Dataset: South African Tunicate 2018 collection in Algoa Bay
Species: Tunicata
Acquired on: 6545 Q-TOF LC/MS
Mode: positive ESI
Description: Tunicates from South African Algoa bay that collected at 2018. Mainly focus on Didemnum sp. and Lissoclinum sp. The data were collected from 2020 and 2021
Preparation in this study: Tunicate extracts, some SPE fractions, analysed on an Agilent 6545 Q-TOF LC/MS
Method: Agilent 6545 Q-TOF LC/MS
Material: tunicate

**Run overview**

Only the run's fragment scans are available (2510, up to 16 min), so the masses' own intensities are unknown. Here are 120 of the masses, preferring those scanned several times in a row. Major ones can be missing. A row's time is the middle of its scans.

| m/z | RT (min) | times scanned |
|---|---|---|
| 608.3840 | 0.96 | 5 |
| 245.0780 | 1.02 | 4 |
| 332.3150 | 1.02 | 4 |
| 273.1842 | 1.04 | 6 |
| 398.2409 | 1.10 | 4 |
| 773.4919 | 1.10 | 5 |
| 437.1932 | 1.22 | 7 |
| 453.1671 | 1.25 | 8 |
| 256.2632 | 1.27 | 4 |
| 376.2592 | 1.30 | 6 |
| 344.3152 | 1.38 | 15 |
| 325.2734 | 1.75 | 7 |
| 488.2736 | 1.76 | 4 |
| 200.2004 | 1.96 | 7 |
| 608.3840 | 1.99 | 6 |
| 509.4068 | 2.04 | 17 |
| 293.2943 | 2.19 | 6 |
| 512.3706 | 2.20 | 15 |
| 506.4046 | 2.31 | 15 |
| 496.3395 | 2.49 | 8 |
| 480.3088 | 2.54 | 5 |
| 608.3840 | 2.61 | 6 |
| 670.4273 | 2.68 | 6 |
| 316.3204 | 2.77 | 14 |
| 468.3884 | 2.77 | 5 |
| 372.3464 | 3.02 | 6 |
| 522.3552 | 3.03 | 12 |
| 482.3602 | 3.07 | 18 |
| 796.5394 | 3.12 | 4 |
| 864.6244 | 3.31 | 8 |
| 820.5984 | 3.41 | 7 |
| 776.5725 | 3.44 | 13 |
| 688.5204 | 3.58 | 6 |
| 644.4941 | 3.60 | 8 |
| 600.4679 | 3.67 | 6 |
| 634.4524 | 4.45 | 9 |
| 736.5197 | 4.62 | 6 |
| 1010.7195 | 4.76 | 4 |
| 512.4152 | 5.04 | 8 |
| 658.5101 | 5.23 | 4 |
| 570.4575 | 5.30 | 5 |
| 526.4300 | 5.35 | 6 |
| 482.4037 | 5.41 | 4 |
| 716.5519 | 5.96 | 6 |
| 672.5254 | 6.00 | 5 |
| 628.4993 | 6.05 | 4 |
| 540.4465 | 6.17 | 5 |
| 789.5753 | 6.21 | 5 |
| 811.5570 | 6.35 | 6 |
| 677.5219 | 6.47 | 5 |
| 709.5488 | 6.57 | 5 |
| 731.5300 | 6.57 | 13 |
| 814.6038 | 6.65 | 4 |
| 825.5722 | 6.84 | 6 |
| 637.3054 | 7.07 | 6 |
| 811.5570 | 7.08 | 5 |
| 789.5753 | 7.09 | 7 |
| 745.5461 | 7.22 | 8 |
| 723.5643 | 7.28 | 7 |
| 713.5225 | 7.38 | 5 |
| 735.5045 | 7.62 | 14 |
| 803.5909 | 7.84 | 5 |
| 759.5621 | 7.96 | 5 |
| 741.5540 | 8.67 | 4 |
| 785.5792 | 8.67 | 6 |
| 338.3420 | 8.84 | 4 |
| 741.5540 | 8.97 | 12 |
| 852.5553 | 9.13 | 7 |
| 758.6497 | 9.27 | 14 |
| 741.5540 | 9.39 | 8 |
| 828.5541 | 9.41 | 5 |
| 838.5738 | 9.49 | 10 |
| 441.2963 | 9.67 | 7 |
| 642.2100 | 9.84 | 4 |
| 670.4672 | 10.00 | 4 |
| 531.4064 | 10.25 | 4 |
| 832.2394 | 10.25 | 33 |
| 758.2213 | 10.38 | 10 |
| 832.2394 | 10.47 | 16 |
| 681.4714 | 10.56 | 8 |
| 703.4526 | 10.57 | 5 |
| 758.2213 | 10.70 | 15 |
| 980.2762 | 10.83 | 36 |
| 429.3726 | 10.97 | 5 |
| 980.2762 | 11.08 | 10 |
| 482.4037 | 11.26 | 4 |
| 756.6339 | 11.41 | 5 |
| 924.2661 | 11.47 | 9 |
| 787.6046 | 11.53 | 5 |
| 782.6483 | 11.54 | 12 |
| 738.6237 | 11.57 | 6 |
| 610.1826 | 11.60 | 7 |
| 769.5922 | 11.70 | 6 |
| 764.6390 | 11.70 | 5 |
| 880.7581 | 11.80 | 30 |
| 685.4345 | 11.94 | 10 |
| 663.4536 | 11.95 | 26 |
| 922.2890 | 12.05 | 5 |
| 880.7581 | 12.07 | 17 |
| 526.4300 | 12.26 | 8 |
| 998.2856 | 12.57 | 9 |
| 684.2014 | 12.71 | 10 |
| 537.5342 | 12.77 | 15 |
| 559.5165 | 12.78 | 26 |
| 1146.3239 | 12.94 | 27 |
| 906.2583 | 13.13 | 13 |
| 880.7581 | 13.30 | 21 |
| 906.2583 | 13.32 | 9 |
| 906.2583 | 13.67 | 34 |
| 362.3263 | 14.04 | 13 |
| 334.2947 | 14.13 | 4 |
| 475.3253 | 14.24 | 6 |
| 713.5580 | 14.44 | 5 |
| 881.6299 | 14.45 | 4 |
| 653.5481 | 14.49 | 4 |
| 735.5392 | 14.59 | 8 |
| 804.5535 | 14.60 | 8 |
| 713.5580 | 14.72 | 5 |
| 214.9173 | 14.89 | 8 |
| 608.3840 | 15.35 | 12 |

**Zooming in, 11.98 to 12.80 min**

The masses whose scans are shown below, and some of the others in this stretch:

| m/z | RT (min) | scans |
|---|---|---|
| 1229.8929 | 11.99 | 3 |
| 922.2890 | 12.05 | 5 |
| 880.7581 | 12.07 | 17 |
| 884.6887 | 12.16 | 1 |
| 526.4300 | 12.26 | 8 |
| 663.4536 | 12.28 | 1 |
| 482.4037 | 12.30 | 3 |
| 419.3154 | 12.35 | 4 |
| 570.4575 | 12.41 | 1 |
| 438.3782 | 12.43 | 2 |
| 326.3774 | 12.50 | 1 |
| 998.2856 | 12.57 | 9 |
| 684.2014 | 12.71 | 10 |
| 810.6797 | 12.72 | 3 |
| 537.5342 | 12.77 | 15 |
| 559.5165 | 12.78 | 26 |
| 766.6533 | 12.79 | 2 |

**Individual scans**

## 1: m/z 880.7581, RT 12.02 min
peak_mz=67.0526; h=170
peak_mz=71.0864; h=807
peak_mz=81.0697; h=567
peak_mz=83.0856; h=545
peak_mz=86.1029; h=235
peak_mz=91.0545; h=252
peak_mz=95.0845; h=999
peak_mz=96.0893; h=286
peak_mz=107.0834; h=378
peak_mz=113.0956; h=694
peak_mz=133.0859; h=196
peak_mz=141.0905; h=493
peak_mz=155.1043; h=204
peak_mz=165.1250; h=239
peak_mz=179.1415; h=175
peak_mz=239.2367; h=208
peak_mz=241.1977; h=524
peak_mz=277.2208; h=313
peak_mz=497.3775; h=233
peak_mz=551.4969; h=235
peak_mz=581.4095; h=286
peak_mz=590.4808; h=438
Low-mass fragments fit 133.0859 C6H13O3+, 91.0545 C7H7+, 83.0856 C6H11+, 81.0697 C6H9+. Often a marker: 133.0859 (polyethylene glycol unit), 91.0545 (benzyl or tropylium); isomers are possible. Formula: undetermined. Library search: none.

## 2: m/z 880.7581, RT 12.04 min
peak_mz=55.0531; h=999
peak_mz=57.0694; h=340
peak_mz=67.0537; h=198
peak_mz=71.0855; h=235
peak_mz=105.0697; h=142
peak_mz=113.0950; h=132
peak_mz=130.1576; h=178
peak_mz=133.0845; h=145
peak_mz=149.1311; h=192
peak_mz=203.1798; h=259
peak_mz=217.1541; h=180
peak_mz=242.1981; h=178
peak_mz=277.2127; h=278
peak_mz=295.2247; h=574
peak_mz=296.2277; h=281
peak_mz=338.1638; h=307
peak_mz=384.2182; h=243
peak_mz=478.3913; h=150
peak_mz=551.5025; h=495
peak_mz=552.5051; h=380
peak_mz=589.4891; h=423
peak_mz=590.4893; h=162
Low-mass fragments fit 105.0697 C8H9+, 71.0855 C5H11+, 67.0537 C5H7+, 57.0694 C4H9+. Formula: undetermined. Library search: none.

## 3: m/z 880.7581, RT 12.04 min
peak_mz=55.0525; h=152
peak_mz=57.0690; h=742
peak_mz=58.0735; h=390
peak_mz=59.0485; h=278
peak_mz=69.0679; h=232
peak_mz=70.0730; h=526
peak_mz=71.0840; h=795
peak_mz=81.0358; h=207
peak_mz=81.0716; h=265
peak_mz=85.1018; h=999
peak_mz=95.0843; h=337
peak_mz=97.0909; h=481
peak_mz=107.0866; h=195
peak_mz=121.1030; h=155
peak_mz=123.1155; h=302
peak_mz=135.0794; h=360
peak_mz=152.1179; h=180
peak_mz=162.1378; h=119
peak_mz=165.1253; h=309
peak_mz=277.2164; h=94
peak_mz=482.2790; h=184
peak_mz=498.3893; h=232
Ion formula probably C53H102NO8+. This spectrum alone may not be enough to confirm it.

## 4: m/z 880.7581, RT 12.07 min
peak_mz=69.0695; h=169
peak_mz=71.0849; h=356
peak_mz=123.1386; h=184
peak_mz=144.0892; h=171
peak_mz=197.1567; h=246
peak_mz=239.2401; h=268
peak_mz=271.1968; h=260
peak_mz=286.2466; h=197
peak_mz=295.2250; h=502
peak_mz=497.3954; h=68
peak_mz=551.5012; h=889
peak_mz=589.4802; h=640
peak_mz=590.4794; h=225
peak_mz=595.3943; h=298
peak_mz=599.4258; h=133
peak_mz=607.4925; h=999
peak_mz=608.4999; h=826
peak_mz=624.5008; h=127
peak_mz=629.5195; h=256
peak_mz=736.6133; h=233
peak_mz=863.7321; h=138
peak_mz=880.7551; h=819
Neutral losses: NH3 to 863.7321. Low-mass fragments fit 71.0849 C5H11+, 69.0695 C5H9+. Formula: undetermined. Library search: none.

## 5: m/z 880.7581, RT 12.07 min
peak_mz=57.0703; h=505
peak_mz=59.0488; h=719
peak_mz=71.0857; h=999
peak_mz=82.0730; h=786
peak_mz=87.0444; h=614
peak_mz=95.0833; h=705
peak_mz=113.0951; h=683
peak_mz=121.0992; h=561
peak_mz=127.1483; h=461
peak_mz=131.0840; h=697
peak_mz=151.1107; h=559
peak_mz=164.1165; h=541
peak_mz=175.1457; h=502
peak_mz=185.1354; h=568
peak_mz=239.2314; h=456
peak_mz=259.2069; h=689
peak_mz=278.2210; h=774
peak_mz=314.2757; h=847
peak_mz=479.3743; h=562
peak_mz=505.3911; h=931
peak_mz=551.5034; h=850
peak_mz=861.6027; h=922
Low-mass fragments fit 127.1483 C9H19+, 87.0444 C4H7O2+, 71.0857 C5H11+, 59.0488 C3H7O+, 57.0703 C4H9+. Formula: undetermined. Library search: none.

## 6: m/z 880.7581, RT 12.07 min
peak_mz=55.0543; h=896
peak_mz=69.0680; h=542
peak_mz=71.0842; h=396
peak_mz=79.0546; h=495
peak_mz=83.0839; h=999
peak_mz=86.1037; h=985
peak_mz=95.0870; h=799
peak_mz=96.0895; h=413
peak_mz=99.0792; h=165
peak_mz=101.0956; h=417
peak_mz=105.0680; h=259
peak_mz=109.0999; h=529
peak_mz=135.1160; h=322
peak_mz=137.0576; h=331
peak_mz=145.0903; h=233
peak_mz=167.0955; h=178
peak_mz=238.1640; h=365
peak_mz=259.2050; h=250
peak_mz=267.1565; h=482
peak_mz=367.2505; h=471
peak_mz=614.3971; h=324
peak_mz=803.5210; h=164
Low-mass fragments fit 135.1160 C10H15+, 79.0546 C6H7+, 55.0543 C4H7+. Formula: undetermined. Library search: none.

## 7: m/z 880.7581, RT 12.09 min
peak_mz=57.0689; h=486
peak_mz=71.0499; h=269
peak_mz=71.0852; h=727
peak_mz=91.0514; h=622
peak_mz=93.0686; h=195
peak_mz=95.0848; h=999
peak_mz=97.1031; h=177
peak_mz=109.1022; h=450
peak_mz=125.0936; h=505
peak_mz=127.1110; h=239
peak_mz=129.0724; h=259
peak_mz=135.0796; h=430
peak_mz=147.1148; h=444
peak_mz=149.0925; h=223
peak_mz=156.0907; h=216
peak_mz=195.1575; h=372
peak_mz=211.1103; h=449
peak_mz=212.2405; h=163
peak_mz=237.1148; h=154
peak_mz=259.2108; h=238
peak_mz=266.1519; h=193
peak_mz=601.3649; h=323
Low-mass fragments fit 95.0848 C7H11+, 71.0852 C5H11+, 71.0499 C4H7O+. Formula: undetermined. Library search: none.

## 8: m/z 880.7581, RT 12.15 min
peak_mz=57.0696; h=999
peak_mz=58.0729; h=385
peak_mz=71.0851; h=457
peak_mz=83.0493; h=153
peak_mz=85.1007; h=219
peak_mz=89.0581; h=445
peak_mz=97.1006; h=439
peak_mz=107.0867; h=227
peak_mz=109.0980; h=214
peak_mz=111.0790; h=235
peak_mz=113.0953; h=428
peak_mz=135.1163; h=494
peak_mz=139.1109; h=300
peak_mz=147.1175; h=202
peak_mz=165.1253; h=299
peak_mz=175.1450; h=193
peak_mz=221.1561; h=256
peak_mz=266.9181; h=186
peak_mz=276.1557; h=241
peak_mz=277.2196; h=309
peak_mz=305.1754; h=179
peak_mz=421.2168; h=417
Low-mass fragments fit 147.1175 C11H15+, 135.1163 C10H15+, 97.1006 C7H13+, 85.1007 C6H13+, 83.0493 C5H7O+, 71.0851 C5H11+, 57.0696 C4H9+. Formula: undetermined. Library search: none.

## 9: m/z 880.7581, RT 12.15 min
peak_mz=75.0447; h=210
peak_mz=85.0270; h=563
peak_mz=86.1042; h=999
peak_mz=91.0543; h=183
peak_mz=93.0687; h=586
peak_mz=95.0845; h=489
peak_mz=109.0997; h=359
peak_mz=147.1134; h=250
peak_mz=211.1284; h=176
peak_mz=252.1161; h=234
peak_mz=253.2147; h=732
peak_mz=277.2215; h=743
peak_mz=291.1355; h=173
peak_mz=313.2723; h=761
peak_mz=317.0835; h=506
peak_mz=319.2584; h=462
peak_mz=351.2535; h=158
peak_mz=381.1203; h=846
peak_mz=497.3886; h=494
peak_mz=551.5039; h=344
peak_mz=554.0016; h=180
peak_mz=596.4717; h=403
Low-mass fragments fit 91.0543 C7H7+, 75.0447 C3H7O2+. Often a marker: 91.0543 (benzyl or tropylium); isomers are possible. Formula: undetermined. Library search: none.

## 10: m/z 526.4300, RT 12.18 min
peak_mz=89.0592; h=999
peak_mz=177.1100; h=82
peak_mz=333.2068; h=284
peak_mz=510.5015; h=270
Ion formula probably C27H60NO8+. This scan alone may not settle the call.
Chance of each structure for C27H56O8 [M+NH4]+:
CCCCCCCCCCCCCOCCOCCOCCOCCOCCOCCOCCO 11%
CCCCCCCCCCCC(C)OCCOCCOCCOCCOCCOCCOCCO (in silico) 4%
other 85%

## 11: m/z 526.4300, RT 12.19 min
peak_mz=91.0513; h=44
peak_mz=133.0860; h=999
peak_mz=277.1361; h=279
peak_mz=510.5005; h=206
Ion formula probably C27H60NO8+. This scan alone may not settle the call.
Chance of each structure for C27H56O8 [M+NH4]+:
CCCCCCCCCCCCCOCCOCCOCCOCCOCCOCCOCCO 11%
CCCCCCCCCCCC(C)OCCOCCOCCOCCOCCOCCOCCO (in silico) 4%
other 85%

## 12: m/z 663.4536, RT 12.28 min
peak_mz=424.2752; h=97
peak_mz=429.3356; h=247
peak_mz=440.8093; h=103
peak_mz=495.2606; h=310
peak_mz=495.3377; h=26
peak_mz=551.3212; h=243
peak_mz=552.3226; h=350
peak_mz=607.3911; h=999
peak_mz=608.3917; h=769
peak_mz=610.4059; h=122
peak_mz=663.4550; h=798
Ion formula C42H64O4P+; adduct and structure open. This scan alone may not settle the call.

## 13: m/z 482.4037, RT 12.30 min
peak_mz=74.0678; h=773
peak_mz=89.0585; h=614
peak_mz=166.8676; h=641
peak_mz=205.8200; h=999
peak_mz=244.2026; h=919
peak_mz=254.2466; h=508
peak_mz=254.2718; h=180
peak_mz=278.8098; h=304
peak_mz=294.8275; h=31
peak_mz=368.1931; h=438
Ion formula probably C25H56NO7+. This scan alone may not settle the call. Much of the strong signal is not assigned to this ion.

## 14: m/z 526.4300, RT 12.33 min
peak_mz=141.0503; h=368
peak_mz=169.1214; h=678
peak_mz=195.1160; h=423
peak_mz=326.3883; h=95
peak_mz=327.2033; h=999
Ion formula probably C27H60NO8+. This scan alone may not settle the call.

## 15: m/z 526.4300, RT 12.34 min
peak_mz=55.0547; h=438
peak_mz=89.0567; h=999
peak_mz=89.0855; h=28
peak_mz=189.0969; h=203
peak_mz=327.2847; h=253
Ion formula C27H60NO8+; adduct and structure open. This scan alone may not settle the call. Much of the strong signal is not assigned to this ion.

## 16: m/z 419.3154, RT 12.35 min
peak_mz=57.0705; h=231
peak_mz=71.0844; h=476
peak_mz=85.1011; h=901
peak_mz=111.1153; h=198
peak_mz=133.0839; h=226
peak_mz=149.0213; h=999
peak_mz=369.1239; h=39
Ion formula C26H43O4+; adduct and structure open. This scan alone may not settle the call.

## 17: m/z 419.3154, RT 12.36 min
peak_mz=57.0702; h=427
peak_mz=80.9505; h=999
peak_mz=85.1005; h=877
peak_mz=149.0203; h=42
C26H43O4+; most likely C26H42O4 as [M+H]+. No structure assigned.
Annotated peaks:
57.0702: C4H9+
85.1005: C6H13+
Chance of each structure for C26H42O4 [M+H]+:
Maxacalcitol, C=C1C(=CC=C2CCCC3(C)C2CCC3C(C)OCCC(C)(C)O)CC(O)CC1O 26%
Diisononyl phthalate, CC(C)CCCCCCOC(=O)c1ccccc1C(=O)OCCCCCCC(C)C 19%
Bis(3,5,5-trimethylhexyl) phthalate, CC(CCOC(=O)c1ccccc1C(=O)OCCC(C)CC(C)(C)C)CC(C)(C)C 12%
CCC(C)CCCCCOC(=O)c1ccccc1C(=O)OCC(C)CCC(C)CC 5%
bis(4,5-dimethylheptyl) benzene-1,2-dicarboxylate, CCC(C)C(C)CCCOC(=O)c1ccccc1C(=O)OCCCC(C)C(C)CC 5%
other 33%

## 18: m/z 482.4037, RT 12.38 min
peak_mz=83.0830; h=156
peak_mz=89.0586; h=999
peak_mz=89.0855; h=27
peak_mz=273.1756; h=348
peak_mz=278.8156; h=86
Ion formula probably C25H56NO7+. This scan alone may not settle the call.

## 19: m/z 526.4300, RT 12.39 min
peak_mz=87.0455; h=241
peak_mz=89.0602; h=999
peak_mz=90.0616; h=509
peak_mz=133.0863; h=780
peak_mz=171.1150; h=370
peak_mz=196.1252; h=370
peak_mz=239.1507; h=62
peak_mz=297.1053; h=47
Ion formula probably C27H60NO8+. This scan alone may not settle the call.
Annotated peaks:
196.1252: C15H16+•
Chance of each structure for C27H56O8 [M+NH4]+:
CCCCCCCCCCCCCOCCOCCOCCOCCOCCOCCOCCO 10%
CCCCCCCCCCCC(C)OCCOCCOCCOCCOCCOCCOCCO (in silico) 6%
other 84%

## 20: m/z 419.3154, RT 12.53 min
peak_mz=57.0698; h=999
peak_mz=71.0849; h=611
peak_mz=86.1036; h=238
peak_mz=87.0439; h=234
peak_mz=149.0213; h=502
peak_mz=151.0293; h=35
Low-mass fragments fit 87.0439 C4H7O2+, 71.0849 C5H11+, 57.0698 C4H9+. Formula: undetermined. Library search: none.

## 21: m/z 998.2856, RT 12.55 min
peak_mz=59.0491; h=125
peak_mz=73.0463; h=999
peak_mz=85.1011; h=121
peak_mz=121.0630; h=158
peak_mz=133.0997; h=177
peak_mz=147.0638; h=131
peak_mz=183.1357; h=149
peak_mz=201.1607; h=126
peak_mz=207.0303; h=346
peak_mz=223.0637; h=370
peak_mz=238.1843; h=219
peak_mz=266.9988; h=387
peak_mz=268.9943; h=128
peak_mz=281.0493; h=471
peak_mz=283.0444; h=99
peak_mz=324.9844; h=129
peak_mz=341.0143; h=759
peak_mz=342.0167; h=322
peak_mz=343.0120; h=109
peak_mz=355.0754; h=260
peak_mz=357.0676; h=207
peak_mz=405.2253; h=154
Reads as siloxane background ion.

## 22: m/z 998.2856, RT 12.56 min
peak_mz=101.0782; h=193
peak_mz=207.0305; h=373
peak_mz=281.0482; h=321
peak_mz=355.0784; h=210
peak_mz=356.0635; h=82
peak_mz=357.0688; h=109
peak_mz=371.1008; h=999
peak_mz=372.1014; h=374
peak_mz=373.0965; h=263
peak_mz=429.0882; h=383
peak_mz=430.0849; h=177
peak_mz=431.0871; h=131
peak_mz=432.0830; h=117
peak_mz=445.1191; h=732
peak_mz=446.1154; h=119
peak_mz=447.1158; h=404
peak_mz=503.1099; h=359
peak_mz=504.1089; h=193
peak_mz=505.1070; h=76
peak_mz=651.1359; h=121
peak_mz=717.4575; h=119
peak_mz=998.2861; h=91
Reads as siloxane background ion. This scan alone may not settle the call.

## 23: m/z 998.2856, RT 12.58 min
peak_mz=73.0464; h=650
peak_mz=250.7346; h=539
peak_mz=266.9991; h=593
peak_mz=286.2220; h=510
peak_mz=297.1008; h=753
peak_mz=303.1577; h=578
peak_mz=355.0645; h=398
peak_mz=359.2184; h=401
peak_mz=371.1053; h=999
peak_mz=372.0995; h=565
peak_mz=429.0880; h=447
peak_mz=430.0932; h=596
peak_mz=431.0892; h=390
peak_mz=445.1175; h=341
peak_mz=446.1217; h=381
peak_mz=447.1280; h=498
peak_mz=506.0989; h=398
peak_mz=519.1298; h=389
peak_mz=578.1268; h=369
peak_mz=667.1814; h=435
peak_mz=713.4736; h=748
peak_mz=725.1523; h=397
Reads as siloxane background ion. This scan alone may not settle the call.

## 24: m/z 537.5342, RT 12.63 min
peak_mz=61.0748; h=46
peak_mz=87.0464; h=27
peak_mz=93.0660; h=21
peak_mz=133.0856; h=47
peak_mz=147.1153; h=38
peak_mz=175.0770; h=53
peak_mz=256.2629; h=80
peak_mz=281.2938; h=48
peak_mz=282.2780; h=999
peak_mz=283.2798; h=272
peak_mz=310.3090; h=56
C34H69N2O2+; most likely C34H68N2O2 as [M+H]+. No structure assigned.
Annotated peaks:
256.2629: C16H34NO+
281.2938: C18H37N2+
282.2780: C18H36NO+
310.3090: C20H40NO+
Chance of each structure for C34H68N2O2 [M+H]+:
N-[2-(hexadecanoylamino)ethyl]hexadecanamide, CCCCCCCCCCCCCCCC(=O)NCCNC(=O)CCCCCCCCCCCCCCC 50%
other 50%

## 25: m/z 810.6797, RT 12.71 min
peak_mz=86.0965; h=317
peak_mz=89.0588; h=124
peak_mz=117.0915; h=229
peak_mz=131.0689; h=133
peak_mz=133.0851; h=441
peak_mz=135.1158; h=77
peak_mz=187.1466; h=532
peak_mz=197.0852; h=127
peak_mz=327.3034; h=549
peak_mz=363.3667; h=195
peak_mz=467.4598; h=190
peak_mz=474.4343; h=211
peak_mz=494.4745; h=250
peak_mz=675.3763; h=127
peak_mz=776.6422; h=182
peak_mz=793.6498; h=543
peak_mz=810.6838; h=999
Neutral losses: NH3 to 793.6498. Low-mass fragments fit 135.1158 C10H15+, 117.0915 C6H13O2+, 89.0588 C4H9O2+, 86.0965 C5H12N+. Often a marker: 89.0588 (polyethylene glycol unit), 86.0965 (leucine or isoleucine immonium); isomers are possible. Formula: undetermined. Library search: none.

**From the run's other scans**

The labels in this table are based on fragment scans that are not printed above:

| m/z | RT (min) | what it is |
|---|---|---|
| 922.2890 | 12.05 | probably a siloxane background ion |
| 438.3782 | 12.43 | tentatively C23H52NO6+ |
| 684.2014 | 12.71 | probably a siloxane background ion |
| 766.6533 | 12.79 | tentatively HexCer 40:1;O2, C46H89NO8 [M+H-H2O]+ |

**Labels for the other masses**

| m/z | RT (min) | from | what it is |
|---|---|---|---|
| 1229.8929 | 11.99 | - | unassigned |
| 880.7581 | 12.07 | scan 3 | tentatively C53H102NO8+ |
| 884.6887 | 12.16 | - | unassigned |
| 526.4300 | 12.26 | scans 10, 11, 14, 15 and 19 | tentatively C27H60NO8+ |
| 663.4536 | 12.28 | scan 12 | probably C42H64O4P+ |
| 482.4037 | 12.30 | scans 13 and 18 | tentatively C25H56NO7+ (the spectrum may be mixed) |
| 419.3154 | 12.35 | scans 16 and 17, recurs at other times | probably C26H42O4 [M+H]+ (perhaps background, or a peak's tail) |
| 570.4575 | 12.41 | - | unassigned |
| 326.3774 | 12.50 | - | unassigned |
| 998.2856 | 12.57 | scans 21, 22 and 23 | probably a siloxane background ion |
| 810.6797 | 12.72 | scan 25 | unassigned |
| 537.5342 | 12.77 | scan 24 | probably C34H68N2O2 [M+H]+ |
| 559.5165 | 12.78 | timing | probably [M+Na]+ of the molecule that gives 537.5342 (C34H68N2O2) |

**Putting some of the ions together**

- At 12.77 min, 2 masses probably come from one molecule, C34H68N2O2: 537.5342 [M+H]+ and 559.5165 [M+Na]+.